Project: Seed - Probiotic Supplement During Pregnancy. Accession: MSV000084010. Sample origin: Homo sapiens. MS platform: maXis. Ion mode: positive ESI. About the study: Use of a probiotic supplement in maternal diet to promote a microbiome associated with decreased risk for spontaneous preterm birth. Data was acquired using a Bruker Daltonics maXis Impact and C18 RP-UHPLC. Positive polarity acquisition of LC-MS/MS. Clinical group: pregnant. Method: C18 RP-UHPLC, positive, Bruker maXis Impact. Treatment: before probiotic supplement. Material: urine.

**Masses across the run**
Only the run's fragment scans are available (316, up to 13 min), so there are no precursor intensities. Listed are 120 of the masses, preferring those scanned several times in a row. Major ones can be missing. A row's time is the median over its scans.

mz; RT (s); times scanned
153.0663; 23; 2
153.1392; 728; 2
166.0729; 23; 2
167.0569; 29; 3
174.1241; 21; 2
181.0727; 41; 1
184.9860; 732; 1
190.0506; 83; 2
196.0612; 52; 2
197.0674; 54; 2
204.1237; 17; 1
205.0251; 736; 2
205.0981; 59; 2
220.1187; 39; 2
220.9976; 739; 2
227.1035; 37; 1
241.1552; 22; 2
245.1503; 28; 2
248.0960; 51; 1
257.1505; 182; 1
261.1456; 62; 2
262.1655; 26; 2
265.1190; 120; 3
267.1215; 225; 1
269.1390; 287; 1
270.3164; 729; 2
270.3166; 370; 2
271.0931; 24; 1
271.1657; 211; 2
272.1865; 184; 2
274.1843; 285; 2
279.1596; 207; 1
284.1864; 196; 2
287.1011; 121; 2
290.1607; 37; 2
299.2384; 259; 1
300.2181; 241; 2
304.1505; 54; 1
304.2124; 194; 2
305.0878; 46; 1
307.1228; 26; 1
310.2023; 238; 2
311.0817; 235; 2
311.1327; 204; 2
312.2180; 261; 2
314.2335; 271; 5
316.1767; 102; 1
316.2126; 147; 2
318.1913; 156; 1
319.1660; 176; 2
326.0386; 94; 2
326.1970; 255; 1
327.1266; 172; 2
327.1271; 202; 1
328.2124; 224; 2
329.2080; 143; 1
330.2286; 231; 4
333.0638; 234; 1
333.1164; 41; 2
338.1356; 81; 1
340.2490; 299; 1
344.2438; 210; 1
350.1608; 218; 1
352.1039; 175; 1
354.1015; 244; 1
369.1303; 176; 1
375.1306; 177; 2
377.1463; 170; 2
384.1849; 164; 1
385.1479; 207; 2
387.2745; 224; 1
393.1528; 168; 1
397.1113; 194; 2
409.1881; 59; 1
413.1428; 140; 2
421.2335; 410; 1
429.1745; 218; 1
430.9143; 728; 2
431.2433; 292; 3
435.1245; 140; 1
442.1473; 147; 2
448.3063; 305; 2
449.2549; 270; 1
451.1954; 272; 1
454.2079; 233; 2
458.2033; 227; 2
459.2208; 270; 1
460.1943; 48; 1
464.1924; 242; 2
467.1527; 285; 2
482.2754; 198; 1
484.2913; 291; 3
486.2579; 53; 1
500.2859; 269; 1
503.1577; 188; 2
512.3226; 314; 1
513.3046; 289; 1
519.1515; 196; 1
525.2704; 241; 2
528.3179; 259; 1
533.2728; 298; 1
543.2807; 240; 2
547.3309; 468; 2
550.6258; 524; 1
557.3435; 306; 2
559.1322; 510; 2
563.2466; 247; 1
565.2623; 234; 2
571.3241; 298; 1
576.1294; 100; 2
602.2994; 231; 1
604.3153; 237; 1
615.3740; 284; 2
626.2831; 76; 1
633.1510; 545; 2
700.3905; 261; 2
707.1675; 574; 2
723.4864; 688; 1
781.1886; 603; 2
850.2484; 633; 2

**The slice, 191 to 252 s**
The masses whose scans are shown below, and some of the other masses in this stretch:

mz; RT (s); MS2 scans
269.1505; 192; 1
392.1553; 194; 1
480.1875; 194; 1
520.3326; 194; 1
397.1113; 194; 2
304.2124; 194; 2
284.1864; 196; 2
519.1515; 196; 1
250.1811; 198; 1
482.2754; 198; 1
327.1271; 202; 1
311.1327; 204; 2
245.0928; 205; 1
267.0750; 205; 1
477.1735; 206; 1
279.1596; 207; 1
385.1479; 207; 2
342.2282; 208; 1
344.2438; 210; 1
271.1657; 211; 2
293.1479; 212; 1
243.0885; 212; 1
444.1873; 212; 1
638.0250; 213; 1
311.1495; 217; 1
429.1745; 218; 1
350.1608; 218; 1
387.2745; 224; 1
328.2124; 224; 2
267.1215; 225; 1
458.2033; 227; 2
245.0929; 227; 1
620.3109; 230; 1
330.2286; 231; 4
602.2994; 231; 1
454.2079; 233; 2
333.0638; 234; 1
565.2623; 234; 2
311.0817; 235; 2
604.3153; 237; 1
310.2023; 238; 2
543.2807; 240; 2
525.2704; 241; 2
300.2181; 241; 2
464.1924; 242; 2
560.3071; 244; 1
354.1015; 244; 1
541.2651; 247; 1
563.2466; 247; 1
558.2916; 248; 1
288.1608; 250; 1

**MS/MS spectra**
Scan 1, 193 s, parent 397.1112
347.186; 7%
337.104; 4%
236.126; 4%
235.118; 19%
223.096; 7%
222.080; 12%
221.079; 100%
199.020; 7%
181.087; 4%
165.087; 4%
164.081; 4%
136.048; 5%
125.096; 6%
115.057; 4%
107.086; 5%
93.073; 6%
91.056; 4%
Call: Composition C16H22NaO10+; not identified further. (p = 0.91).
Fragment ions:
- 107.086 C8H11+
- 125.096 C8H13O+
- 181.087 C10H13O3+
- 221.079 C10H14NaO4+ loss of C6H8O6
- 223.096 C10H16NaO4+ loss of C6H6O6
- 235.118 C10H19O6+ loss of C6H3NaO4

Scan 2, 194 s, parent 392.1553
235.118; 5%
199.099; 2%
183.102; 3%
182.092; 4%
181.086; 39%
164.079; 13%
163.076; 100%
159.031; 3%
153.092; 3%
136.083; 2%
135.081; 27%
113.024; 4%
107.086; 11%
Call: Ion C16H26NO10+, likely [M+NH4]+ of C16H22O10; structure open. (p = 0.98).
Fragment ions:
- 107.086 C8H11+
- 113.024 C5H5O3+
- 135.081 C9H11O+
- 163.076 C10H11O2+
- 181.086 C10H13O3+
- 235.118 C10H19O6+ loss of C6H7NO4
Chance of each structure for C16H22O10 [M+NH4]+:
- CC(=CC1C(C(=O)OC2OC(C(=O)O)C(O)C(O)C2O)C1(C)C)C(=O)O, p=0.13
- other, p=0.87

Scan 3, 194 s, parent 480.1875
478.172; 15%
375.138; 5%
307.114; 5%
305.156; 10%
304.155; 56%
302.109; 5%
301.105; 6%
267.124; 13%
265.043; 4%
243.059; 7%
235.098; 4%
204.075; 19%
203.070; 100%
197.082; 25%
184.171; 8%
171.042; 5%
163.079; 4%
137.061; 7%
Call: Mass differences fit C6H8O6 to 304.155. Small ions: 137.061 C8H9O2+.

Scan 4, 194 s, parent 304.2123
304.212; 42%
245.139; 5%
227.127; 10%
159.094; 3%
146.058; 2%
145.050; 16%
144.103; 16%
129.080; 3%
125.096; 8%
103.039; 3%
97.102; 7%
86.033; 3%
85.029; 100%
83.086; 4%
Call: Lipid: CAR 8:0;O (C15H29NO5, [M+H]+). The places of the oxygens and of any double bond are not determined.
Fragment ions:
- 83.086 C6H11+
- 85.029 C4H5O2+
- 97.102 C7H13+
- 125.096 C8H13O+ loss of C7H17NO4
- 144.103 C7H14NO2+ loss of C8H16O3
- 145.050 C6H9O4+ loss of C9H21NO
- 245.139 C12H21O5+ loss of C3H9N
- 304.212 precursor

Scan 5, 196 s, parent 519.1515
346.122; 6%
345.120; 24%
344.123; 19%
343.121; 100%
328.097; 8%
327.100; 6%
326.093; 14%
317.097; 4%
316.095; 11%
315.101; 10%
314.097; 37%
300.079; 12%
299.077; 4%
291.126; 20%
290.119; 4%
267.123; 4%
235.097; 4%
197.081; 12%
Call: Ion C25H28ClN2O8+, likely [M+H]+ of C25H27ClN2O8; structure open. (p = 0.92). Likely class: Organooxygen compounds.
Fragment ions:
- 197.081 C10H13O4+
- 235.097 C13H15O4+
- 290.119 C19H16NO2+
- 291.126 C16H20ClN2O+
- 299.077 C13H15O8+
- 300.079 C17H15ClNO2+
- 314.097 C18H17ClNO2+
- 316.095 C14H19ClNO5+
- 326.093 C16H19ClO5+•
- 328.097 C15H19ClNO5+ loss of C10H9NO3
- 343.121 C19H19O6+ loss of C6H9ClN2O2

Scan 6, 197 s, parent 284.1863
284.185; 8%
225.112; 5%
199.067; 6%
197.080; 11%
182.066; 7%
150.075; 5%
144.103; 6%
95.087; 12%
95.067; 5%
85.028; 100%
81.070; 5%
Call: Level 3: CAR 8:2 | C15H25NO4 | [M+H]+.
Fragment ions:
- 81.070 C6H9+
- 85.028 C4H5O2+ loss of C11H21NO2
- 95.087 C7H11+ loss of C8H15NO4
- 144.103 C7H14NO2+ loss of C8H12O2
- 225.112 C12H17O4+ loss of C3H9N
- 284.185 precursor

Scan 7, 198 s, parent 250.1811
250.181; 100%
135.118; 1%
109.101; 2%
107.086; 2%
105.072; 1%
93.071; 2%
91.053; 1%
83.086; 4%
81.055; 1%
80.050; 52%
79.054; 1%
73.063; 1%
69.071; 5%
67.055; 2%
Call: Composition C15H24NO2+; not identified further. (p = 1.00).
Fragment ions:
- 67.055 C5H7+ loss of C10H17NO2
- 69.071 C5H9+ loss of C10H15NO2
- 80.050 C5H6N+ loss of C10H18O2
- 83.086 C6H11+ loss of C9H13NO2
- 107.086 C8H11+ loss of C7H13NO2
- 109.101 C8H13+ loss of C7H11NO2
- 250.181 precursor
Chance of each structure for C15H24NO2 [M]+:
- 10-pyridin-1-ium-1-yldecanoic acid, O=C(O)CCCCCCCCC[n+]1ccccc1, p=0.24
- other, p=0.76

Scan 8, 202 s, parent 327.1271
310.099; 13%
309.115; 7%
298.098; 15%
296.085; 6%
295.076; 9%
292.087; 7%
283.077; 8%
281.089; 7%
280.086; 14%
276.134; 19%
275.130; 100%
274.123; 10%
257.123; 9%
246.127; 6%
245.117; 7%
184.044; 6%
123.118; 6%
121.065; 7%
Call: Ion C19H20ClN2O+, likely [M+H]+ of C19H19ClN2O; structure open. (p = 0.95).
Fragment ions:
- 121.065 C8H9O+
- 123.118 C9H15+
- 274.123 C16H19ClN2+•
- 275.130 C19H17NO+•
- 296.085 C18H15ClNO+ loss of CH5N
- 310.099 C19H17ClNO+ loss of NH3

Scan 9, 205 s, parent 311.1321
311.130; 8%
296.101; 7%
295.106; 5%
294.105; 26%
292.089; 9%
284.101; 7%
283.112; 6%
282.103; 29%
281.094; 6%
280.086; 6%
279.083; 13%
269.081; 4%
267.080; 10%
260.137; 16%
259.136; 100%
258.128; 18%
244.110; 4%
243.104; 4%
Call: Likely Desloratadine, Clc1ccc2c(c1)CCc1cccnc1C2=C1CCNCC1 (C19H19ClN2, [M+H]+). (p = 0.83).
Fragment ions:
- 259.136 C19H17N+•
- 279.083 C18H14ClN+•
- 294.105 C19H17ClN+ loss of NH3
- 311.130 precursor
Chance of each structure for C19H19ClN2 [M+H]+:
- Desloratadine, Clc1ccc2c(c1)CCc1cccnc1C2=C1CCNCC1, p=0.83
- Clc1ccc2c(c1)CCc1ccncc1C2=C1CCNCC1, p=0.04
- other, p=0.13

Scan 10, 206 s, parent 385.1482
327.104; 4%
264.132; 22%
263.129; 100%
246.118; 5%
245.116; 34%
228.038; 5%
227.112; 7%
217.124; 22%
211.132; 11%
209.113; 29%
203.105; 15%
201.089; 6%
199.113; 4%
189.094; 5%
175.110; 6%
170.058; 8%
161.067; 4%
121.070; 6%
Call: Ion C16H26NaO9+, likely [M+Na]+ of C16H26O9; structure open. This scan alone may not settle the call. (p = 0.83).
Fragment ions:
- 175.110 C10H16NaO+
- 199.113 C14H15O+
- 201.089 C11H14NaO2+ loss of C5H12O7
- 203.105 C11H16NaO2+ loss of C5H10O7
- 211.132 C10H20NaO3+ loss of C6H6O6
- 217.124 C14H17O2+
- 245.116 C13H18NaO3+ loss of C3H8O6
- 263.129 C15H19O4+

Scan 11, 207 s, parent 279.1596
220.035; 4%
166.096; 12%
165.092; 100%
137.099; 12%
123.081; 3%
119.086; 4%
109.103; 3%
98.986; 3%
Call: Ion C16H23O4+, likely [M+H]+ of C16H22O4; structure open. (p = 0.95).
Fragment ions:
- 165.092 C10H13O2+ loss of C6H10O2
Chance of each structure for C16H22O4 [M+H]+:
- alpha-Cehc, Cc1c(C)c2c(c(C)c1O)CCC(C)(CCC(=O)O)O2, p=0.11
- Cc1c(C)c2c(c(C)c1O)CC(CC(=O)O)C(C)(C)O2, p=0.11
- CCC1(C(=O)OC)CCc2c(C)c(O)c(C)c(C)c2O1, p=0.04
- alpha-tocopheronolactone, Cc1c(C)c(O)c(CCC2(C)CCC(=O)O2)c(C)c1O, p=0.04
- CCOC(=O)C1(C)CCc2c(C)c(O)c(C)c(C)c2O1, p=0.03
- other, p=0.67

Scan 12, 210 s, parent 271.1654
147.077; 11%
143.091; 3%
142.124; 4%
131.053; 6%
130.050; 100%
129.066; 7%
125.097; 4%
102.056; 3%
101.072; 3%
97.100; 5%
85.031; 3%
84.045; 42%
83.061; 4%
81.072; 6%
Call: Ion C13H23N2O4+, likely [M+H]+ of C13H22N2O4; structure open. (p = 0.94).
Fragment ions:
- 83.061 C4H7N2+ loss of C9H16O4
- 84.045 C4H6NO+ loss of C9H17NO3
- 125.097 C8H13O+ loss of C5H10N2O3
- 129.066 C5H9N2O2+ loss of C8H14O2
- 130.050 C5H8NO3+ loss of C8H15NO
- 142.124 C8H16NO+ loss of C5H7NO3
- 147.077 C5H11N2O3+ loss of C8H12O

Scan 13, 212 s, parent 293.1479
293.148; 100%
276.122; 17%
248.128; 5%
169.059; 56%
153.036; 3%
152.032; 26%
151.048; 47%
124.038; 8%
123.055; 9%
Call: Appears at about the same time as scan 12, and the two masses fit one molecule, C13H22N2O4, as [M+H]+ there and [M+Na]+ here. The ion is then C13H22N2NaO4+.
Fragment ions:
- 123.055 C6H7N2O+ loss of C7H15NaO3
- 124.038 C4H7NNaO2+ loss of C9H15NO2
- 151.048 C5H8N2NaO2+ loss of C8H14O2
- 152.032 C5H7NNaO3+ loss of C8H15NO
- 169.059 C5H10N2NaO3+ loss of C8H12O
- 248.128 C12H19NNaO3+ loss of CH3NO
- 276.122 C13H19NNaO4+ loss of NH3
- 293.148 precursor

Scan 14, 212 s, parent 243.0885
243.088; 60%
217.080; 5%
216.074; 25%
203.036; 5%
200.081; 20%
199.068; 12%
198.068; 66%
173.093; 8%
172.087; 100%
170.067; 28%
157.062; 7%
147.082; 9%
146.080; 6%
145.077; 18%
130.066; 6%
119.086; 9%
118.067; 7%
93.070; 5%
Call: Composition C11H15O6+; not identified further. Possibly formed in the source. Some main peaks are unassigned, so the spectrum may be mixed.

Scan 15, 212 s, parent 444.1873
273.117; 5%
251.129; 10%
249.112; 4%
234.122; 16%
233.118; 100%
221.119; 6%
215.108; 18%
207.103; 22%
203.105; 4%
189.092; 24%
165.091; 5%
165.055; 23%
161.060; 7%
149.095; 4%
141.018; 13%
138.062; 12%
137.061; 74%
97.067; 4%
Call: Ion C20H30NO10+, likely [M+NH4]+ of C20H26O10; structure open. (p = 0.95).
Fragment ions:
- 137.061 C8H9O2+
- 141.018 C6H5O4+
- 161.060 C10H9O2+
- 165.055 C9H9O3+
- 165.091 C10H13O2+
- 189.092 C12H13O2+
- 207.103 C12H15O3+
- 215.108 C14H15O2+
- 221.119 C13H17O3+
- 233.118 C14H17O3+
- 251.129 C14H19O4+ loss of C6H11NO6
Chance of each structure for C20H26O10 [M+NH4]+:
- delta-CEHC glucuronide, Cc1cc(OC2OC(C(=O)O)C(O)C(O)C2O)cc2c1OC(C)(CCC(=O)O)CC2, p=0.13
- other, p=0.87

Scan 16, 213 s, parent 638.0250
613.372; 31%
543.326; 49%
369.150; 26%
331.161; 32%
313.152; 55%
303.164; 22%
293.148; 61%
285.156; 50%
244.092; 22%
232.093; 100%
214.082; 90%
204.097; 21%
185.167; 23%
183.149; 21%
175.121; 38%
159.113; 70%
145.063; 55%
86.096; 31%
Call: Small ions: 86.096 C5H12N+. Commonly read as 86.096 (leucine or isoleucine immonium), though other structures fit.

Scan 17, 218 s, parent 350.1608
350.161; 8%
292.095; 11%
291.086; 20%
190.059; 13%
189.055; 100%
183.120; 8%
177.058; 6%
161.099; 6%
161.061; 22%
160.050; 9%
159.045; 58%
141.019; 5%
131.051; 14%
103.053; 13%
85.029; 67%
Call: Composition C18H24NO6+; not identified further. (p = 0.92).
Fragment ions:
- 85.029 C4H5O2+
- 141.019 C6H5O4+
- 159.045 C10H7O2+ loss of C8H17NO4
- 161.061 C10H9O2+ loss of C8H15NO4
- 189.055 C11H9O3+ loss of C7H15NO3
- 292.095 C15H16O6+•
- 350.161 precursor

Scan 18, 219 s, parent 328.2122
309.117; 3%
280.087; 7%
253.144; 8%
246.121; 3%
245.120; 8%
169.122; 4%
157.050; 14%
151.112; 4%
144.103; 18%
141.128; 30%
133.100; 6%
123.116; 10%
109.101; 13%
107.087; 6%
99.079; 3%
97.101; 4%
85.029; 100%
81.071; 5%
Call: [M+H]+ of CAR 10:2;O, C17H29NO5 (rule-based lipid annotation).
Fragment ions:
- 81.071 C6H9+
- 85.029 C4H5O2+
- 141.128 C9H17O+ loss of C8H13NO4
- 144.103 C7H14NO2+ loss of C10H16O3
- 157.050 C7H9O4+ loss of C10H21NO
- 253.144 C14H21O4+ loss of C3H9NO

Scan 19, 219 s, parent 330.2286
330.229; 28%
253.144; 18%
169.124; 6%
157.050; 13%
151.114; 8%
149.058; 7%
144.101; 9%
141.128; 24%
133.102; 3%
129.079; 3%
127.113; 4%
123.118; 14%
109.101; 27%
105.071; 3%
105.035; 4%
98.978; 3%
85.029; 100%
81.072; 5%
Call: Composition C17H32NO5+; not identified further. (p = 1.00). Likely class: Fatty Acyls.
Fragment ions:
- 85.029 C4H5O2+
- 109.101 C8H13+
- 123.118 C9H15+
- 141.128 C9H17O+ loss of C8H15NO4
- 157.050 C7H9O4+ loss of C10H23NO
- 169.124 C10H17O2+ loss of C7H15NO3
- 253.144 C14H21O4+
- 330.229 precursor

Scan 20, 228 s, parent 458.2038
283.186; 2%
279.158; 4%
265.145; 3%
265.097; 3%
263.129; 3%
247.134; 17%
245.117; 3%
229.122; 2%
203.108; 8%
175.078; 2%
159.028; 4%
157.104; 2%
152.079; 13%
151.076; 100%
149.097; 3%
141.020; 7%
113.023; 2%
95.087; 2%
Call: Ion C21H32NO10+, likely [M+NH4]+ of C21H28O10; structure open. (p = 0.97). Likely class: Organooxygen compounds.
Fragment ions:
- 151.076 C9H11O2+
- 203.108 C13H15O2+
- 247.134 C15H19O3+
Chance of each structure for C21H28O10 [M+NH4]+:
- gamma-CEHC glucuronide, Cc1c(OC2OC(C(=O)O)C(O)C(O)C2O)cc2c(c1C)OC(C)(CCC(=O)O)CC2, p=0.18
- other, p=0.82

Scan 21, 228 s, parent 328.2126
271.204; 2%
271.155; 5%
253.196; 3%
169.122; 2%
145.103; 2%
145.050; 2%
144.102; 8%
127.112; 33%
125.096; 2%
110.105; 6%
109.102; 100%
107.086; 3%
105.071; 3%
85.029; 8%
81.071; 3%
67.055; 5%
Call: Composition C17H30NO5+; not identified further. (p = 0.93).
Fragment ions:
- 67.055 C5H7+
- 85.029 C4H5O2+
- 109.102 C8H13+
- 127.112 C8H15O+
- 144.102 C7H14NO2+ loss of C10H16O3
- 271.155 C14H23O5+ loss of C3H7N

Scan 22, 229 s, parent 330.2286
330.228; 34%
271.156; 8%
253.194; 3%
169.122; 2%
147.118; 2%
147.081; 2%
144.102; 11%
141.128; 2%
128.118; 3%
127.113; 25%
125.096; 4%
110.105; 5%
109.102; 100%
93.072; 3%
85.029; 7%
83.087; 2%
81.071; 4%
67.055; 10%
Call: Ion C17H32NO5+, likely [M+H]+ of C17H31NO5; structure open. (p = 0.87).
Fragment ions:
- 67.055 C5H7+
- 85.029 C4H5O2+
- 109.102 C8H13+
- 125.096 C8H13O+
- 127.113 C8H15O+
- 144.102 C7H14NO2+ loss of C10H18O3
- 271.156 C14H23O5+ loss of C3H9N
- 330.228 precursor

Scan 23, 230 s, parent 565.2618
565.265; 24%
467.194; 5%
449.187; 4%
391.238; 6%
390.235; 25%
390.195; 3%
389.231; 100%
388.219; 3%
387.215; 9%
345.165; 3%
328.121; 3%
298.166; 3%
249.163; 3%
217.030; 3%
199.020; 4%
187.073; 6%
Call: Tentative composition C27H42NaO11+. This scan alone may not settle the call. (p = 0.70).
Fragment ions:
- 387.215 C21H32NaO5+ loss of C6H10O6
- 389.231 C21H34NaO5+ loss of C6H8O6
- 467.194 C23H31O10+
- 565.265 precursor
Chance of each structure for C27H42O11 [M+Na]+:
- Cortolone-3-glucuronide, CC12CC(OC3OC(C(=O)O)C(O)C(O)C3O)CCC1CCC1C2C(=O)CC2(C)C1CCC2(O)C(O)CO, p=0.29
- CC12CCC(O)CC1CCC1C2C(O)CC2(C)C1CCC2(O)C(=O)COC1OC(C(=O)O)C(O)C(O)C1O, p=0.04
- CC12CCC(OC3OC(C(=O)O)C(O)C(O)C3O)CC1CCC1C2C(O)CC2(C)C1CCC2(O)C(=O)CO, p=0.03
- other, p=0.64

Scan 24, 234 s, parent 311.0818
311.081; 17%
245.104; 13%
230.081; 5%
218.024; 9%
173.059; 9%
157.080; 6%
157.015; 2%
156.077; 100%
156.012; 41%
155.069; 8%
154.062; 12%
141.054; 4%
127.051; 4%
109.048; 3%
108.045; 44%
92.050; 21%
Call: Likely Sulfadimethoxine, COc1cc(NS(=O)(=O)c2ccc(N)cc2)nc(OC)n1 (C12H14N4O4S, [M+H]+). (p = 0.79).
Fragment ions:
- 92.050 C6H6N+ (*c1ccc(N)cc1)
- 108.045 C6H6NO+
- 154.062 C6H8N3O2+ (*Nc1cc(OC)nc(OC)n1)
- 156.012 C6H6NO2S+ (*S(=O)(=O)c1ccc(N)cc1)
- 156.077 C6H10N3O2+ (*Nc1cc(OC)nc(OC)n1)
- 218.024 C6H8N3O4S+ (*S(=O)(=O)Nc1cc(OC)nc(OC)n1)
- 245.104 C12H13N4O2+ loss of H2O2S
- 311.081 precursor
Chance of each structure for C12H14N4O4S [M+H]+:
- Sulfadimethoxine, COc1cc(NS(=O)(=O)c2ccc(N)cc2)nc(OC)n1, p=0.79
- sulphamoprine, COc1cc(OC)nc(NS(=O)(=O)c2ccc(N)cc2)n1, p=0.09
- Sulfadoxine, COc1ncnc(NS(=O)(=O)c2ccc(N)cc2)c1OC, p=0.05
- other, p=0.07

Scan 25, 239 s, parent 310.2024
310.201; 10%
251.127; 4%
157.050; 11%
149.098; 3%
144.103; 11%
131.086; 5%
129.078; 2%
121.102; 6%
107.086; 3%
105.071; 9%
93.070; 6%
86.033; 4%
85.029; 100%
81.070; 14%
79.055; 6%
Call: [M+H]+ of CAR 10:3, C17H27NO4 (rule-based lipid annotation).
Fragment ions:
- 79.055 C6H7+
- 81.070 C6H9+
- 85.029 C4H5O2+
- 93.070 C7H9+
- 105.071 C8H9+
- 121.102 C9H13+ loss of C8H15NO4
- 131.086 C10H11+ loss of C7H17NO4
- 144.103 C7H14NO2+ loss of C10H14O2
- 157.050 C7H9O4+ loss of C10H19N
- 310.201 precursor

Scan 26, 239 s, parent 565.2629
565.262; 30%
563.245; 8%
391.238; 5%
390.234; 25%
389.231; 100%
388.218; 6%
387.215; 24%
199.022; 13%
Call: Level 3: related to the [M+Na]+ ion of Cholic acid glucuronide, CC(CCC(=O)O)C1CCC2C3C(O)CC4CC(OC5OC(C(=O)O)C(O)C(O)C5O)CCC4(C)C3CC(O)C12C, with -C3H6 (-42.0470 Da). (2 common, 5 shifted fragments) That gives C27H42O11 ([M+Na]+). The scaffold is a hypothesis.
Fragment ions:
- 199.022 C6H8NaO6+
- 387.215 C21H32NaO5+ loss of C6H10O6
- 389.231 C21H34NaO5+ loss of C6H8O6
- 565.262 precursor

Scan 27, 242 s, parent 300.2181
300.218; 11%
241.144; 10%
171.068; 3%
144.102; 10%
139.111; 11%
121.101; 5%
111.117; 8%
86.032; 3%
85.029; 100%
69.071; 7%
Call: [M+H]+ of CAR 9:1, C16H29NO4 (rule-based lipid annotation). Double-bond position and branching are not determined.
Fragment ions:
- 85.029 C4H5O2+
- 111.117 C8H15+ loss of C8H15NO4
- 121.101 C9H13+ loss of C7H17NO4
- 139.111 C9H15O+ loss of C7H15NO3
- 144.102 C7H14NO2+ loss of C9H16O2
- 241.144 C13H21O4+ loss of C3H9N
- 300.218 precursor

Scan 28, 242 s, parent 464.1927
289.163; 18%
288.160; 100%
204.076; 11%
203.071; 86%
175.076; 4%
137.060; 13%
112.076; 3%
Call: Ion C23H30NO9+, likely [M+H]+ of C23H29NO9; structure open. (p = 0.97).
Fragment ions:
- 137.060 C8H9O2+
- 175.076 C11H11O2+
- 203.071 C12H11O3+
- 288.160 C17H22NO3+ loss of C6H8O6
Chance of each structure for C23H29NO9 [M+H]+:
- COc1cc(C=CC=CC(=O)N2CCCCC2)ccc1OC1OC(C(=O)O)C(O)C(O)C1O (in silico), p=0.21
- COc1ccc(C=CC=CC(=O)N2CCCCC2)cc1OC1OC(C(=O)O)C(O)C(O)C1O (in silico), p=0.03
- other, p=0.76

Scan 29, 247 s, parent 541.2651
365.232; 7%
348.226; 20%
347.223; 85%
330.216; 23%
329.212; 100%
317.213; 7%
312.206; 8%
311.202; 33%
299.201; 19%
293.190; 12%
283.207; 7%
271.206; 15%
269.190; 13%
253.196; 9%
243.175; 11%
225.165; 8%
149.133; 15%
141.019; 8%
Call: Tentatively CC12CCC(OC3OC(C(=O)O)C(O)C(O)C3O)CC1CCC1C2C(=O)CC2(C)C1CCC2(O)C(=O)CO or a related isomer (C27H40O11, [M+H]+). (p = 0.52). Likely class: Steroids and steroid derivatives.
Fragment ions:
- 141.019 C6H5O4+
- 149.133 C11H17+
- 225.165 C17H21+
- 243.175 C17H23O+
- 253.196 C19H25+
- 269.190 C19H25O+
- 271.206 C19H27O+
- 283.207 C20H27O+
- 293.190 C21H25O+
- 299.201 C20H27O2+
- 311.202 C21H27O2+
- 317.213 C20H29O3+
- 329.212 C21H29O3+
- 347.223 C21H31O4+ loss of C6H10O7
- 365.232 C21H33O5+ loss of C6H8O6
Chance of each structure for C27H40O11 [M+H]+:
- CC12CCC(OC3OC(C(=O)O)C(O)C(O)C3O)CC1CCC1C2C(=O)CC2(C)C1CCC2(O)C(=O)CO, p=0.33
- CC12CCC(O)CC1CCC1C2C(=O)CC2(C)C1CCC2(O)C(=O)COC1OC(C(=O)O)C(O)C(O)C1O, p=0.23
- other, p=0.44

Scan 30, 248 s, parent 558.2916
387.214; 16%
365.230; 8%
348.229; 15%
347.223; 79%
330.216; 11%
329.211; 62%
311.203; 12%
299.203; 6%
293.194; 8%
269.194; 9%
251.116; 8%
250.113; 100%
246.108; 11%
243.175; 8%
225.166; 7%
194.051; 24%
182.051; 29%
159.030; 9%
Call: Comes out with scan 29, and together they fit one molecule, C27H40O11, as [M+H]+ there and [M+NH4]+ here. That would make the ion C27H44NO11+.

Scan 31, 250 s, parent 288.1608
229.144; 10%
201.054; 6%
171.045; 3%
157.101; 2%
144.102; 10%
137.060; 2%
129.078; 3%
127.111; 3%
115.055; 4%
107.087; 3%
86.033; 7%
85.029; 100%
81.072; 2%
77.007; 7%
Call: Tentatively Feruperin, COc1cc(C=CC=CC(=O)N2CCCCC2)ccc1O (C17H21NO3, [M+H]+). (p = 0.61). Likely class: Phenols. This scan alone may not settle the call.
Fragment ions:
- 85.029 C4H5O2+
- 144.102 C7H14NO2+ loss of C10H8O
Chance of each structure for C17H21NO3 [M+H]+:
- Feruperin, COc1cc(C=CC=CC(=O)N2CCCCC2)ccc1O, p=0.61
- other, p=0.39

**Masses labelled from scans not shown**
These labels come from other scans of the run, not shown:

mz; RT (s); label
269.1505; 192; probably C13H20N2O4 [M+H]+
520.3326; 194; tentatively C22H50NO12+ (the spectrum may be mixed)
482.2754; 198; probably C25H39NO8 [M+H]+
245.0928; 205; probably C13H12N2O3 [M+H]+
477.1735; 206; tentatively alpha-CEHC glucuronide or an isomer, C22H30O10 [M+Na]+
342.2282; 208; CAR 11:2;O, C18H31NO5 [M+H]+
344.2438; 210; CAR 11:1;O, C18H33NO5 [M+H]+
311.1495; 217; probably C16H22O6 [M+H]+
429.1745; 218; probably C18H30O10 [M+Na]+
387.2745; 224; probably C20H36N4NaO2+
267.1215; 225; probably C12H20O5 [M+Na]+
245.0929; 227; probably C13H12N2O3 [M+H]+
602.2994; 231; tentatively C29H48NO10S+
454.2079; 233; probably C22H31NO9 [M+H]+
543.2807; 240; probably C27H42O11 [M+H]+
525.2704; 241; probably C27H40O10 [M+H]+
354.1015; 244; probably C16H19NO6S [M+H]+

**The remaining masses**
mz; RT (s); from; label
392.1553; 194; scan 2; probably C16H22O10 [M+NH4]+
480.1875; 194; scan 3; unlabelled
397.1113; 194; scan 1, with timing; probably [M+Na]+ of the molecule that gives 392.1553 (C16H22O10)
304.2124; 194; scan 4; CAR 8:0;O, C15H29NO5 [M+H]+
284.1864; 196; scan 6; CAR 8:2, C15H25NO4 [M+H]+
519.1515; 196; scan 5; probably C25H27ClN2O8 [M+H]+
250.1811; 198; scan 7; C15H24NO2+
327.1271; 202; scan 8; probably C19H19ClN2O [M+H]+
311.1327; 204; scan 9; likely Desloratadine, C19H19ClN2 [M+H]+
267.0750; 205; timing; probably [M+Na]+ of the molecule that gives 245.0928 (C13H12N2O3)
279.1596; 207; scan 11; probably C16H22O4 [M+H]+
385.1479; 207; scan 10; probably C16H26O9 [M+Na]+
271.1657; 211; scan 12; probably C13H22N2O4 [M+H]+
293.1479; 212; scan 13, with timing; probably [M+Na]+ of the molecule that gives 271.1657 (C13H22N2O4)
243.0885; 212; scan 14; probably C11H15O6+ (the spectrum may be mixed)
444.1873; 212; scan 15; probably C20H26O10 [M+NH4]+
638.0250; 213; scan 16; unlabelled
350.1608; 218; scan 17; C18H24NO6+
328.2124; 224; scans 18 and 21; CAR 10:2;O, C17H29NO5 [M+H]+
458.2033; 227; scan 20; probably C21H28O10 [M+NH4]+
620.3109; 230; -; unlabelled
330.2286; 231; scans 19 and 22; probably C17H31NO5 [M+H]+
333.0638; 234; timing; probably [M+Na]+ of the molecule that gives 311.0817 (likely Sulfadimethoxine), often an added standard
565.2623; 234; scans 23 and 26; probably C27H42O11 [M+Na]+
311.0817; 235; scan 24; likely Sulfadimethoxine, C12H14N4O4S [M+H]+, often an added standard
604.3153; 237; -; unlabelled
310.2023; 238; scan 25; CAR 10:3, C17H27NO4 [M+H]+
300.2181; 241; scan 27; CAR 9:1, C16H29NO4 [M+H]+
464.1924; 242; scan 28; probably C23H29NO9 [M+H]+
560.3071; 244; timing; probably [M+NH4]+ of the molecule that gives 543.2807 (C27H42O11)
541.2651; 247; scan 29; tentatively CC12CCC(OC3OC(C(=O)O)C(O)C(O)C3O)CC1CCC1C2C(=O)CC2(C)C1CCC2(O)C(=O)CO or an isomer, C27H40O11 [M+H]+
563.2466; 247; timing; probably [M+Na]+ of the molecule that gives 541.2651 (C27H40O11)
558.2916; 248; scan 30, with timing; probably [M+NH4]+ of the molecule that gives 541.2651 (C27H40O11)
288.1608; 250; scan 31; tentatively Feruperin, C17H21NO3 [M+H]+

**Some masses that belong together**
- At 194 s, 2 masses probably come from one molecule, C16H22O10: 392.1553 [M+NH4]+ and 397.1113 [M+Na]+.
- At 205 s, 2 masses probably come from one molecule, C13H12N2O3: 245.0928 [M+H]+ and 267.0750 [M+Na]+.
- At 211 s, 2 masses probably come from one molecule, C13H22N2O4: 271.1657 [M+H]+ and 293.1479 [M+Na]+.
- At 235 s, 2 masses probably come from one molecule, likely Sulfadimethoxine (C12H14N4O4S), often an added standard: 311.0817 [M+H]+ and 333.0638 [M+Na]+.
- At 240 s, 2 masses probably come from one molecule, C27H42O11: 543.2807 [M+H]+ and 560.3071 [M+NH4]+.
- At 247 s, 3 masses probably come from one molecule, tentatively CC12CCC(OC3OC(C(=O)O)C(O)C(O)C3O)CC1CCC1C2C(=O)CC2(C)C1CCC2(O)C(=O)CO or an isomer (C27H40O11): 541.2651 [M+H]+, 563.2466 [M+Na]+ and 558.2916 [M+NH4]+.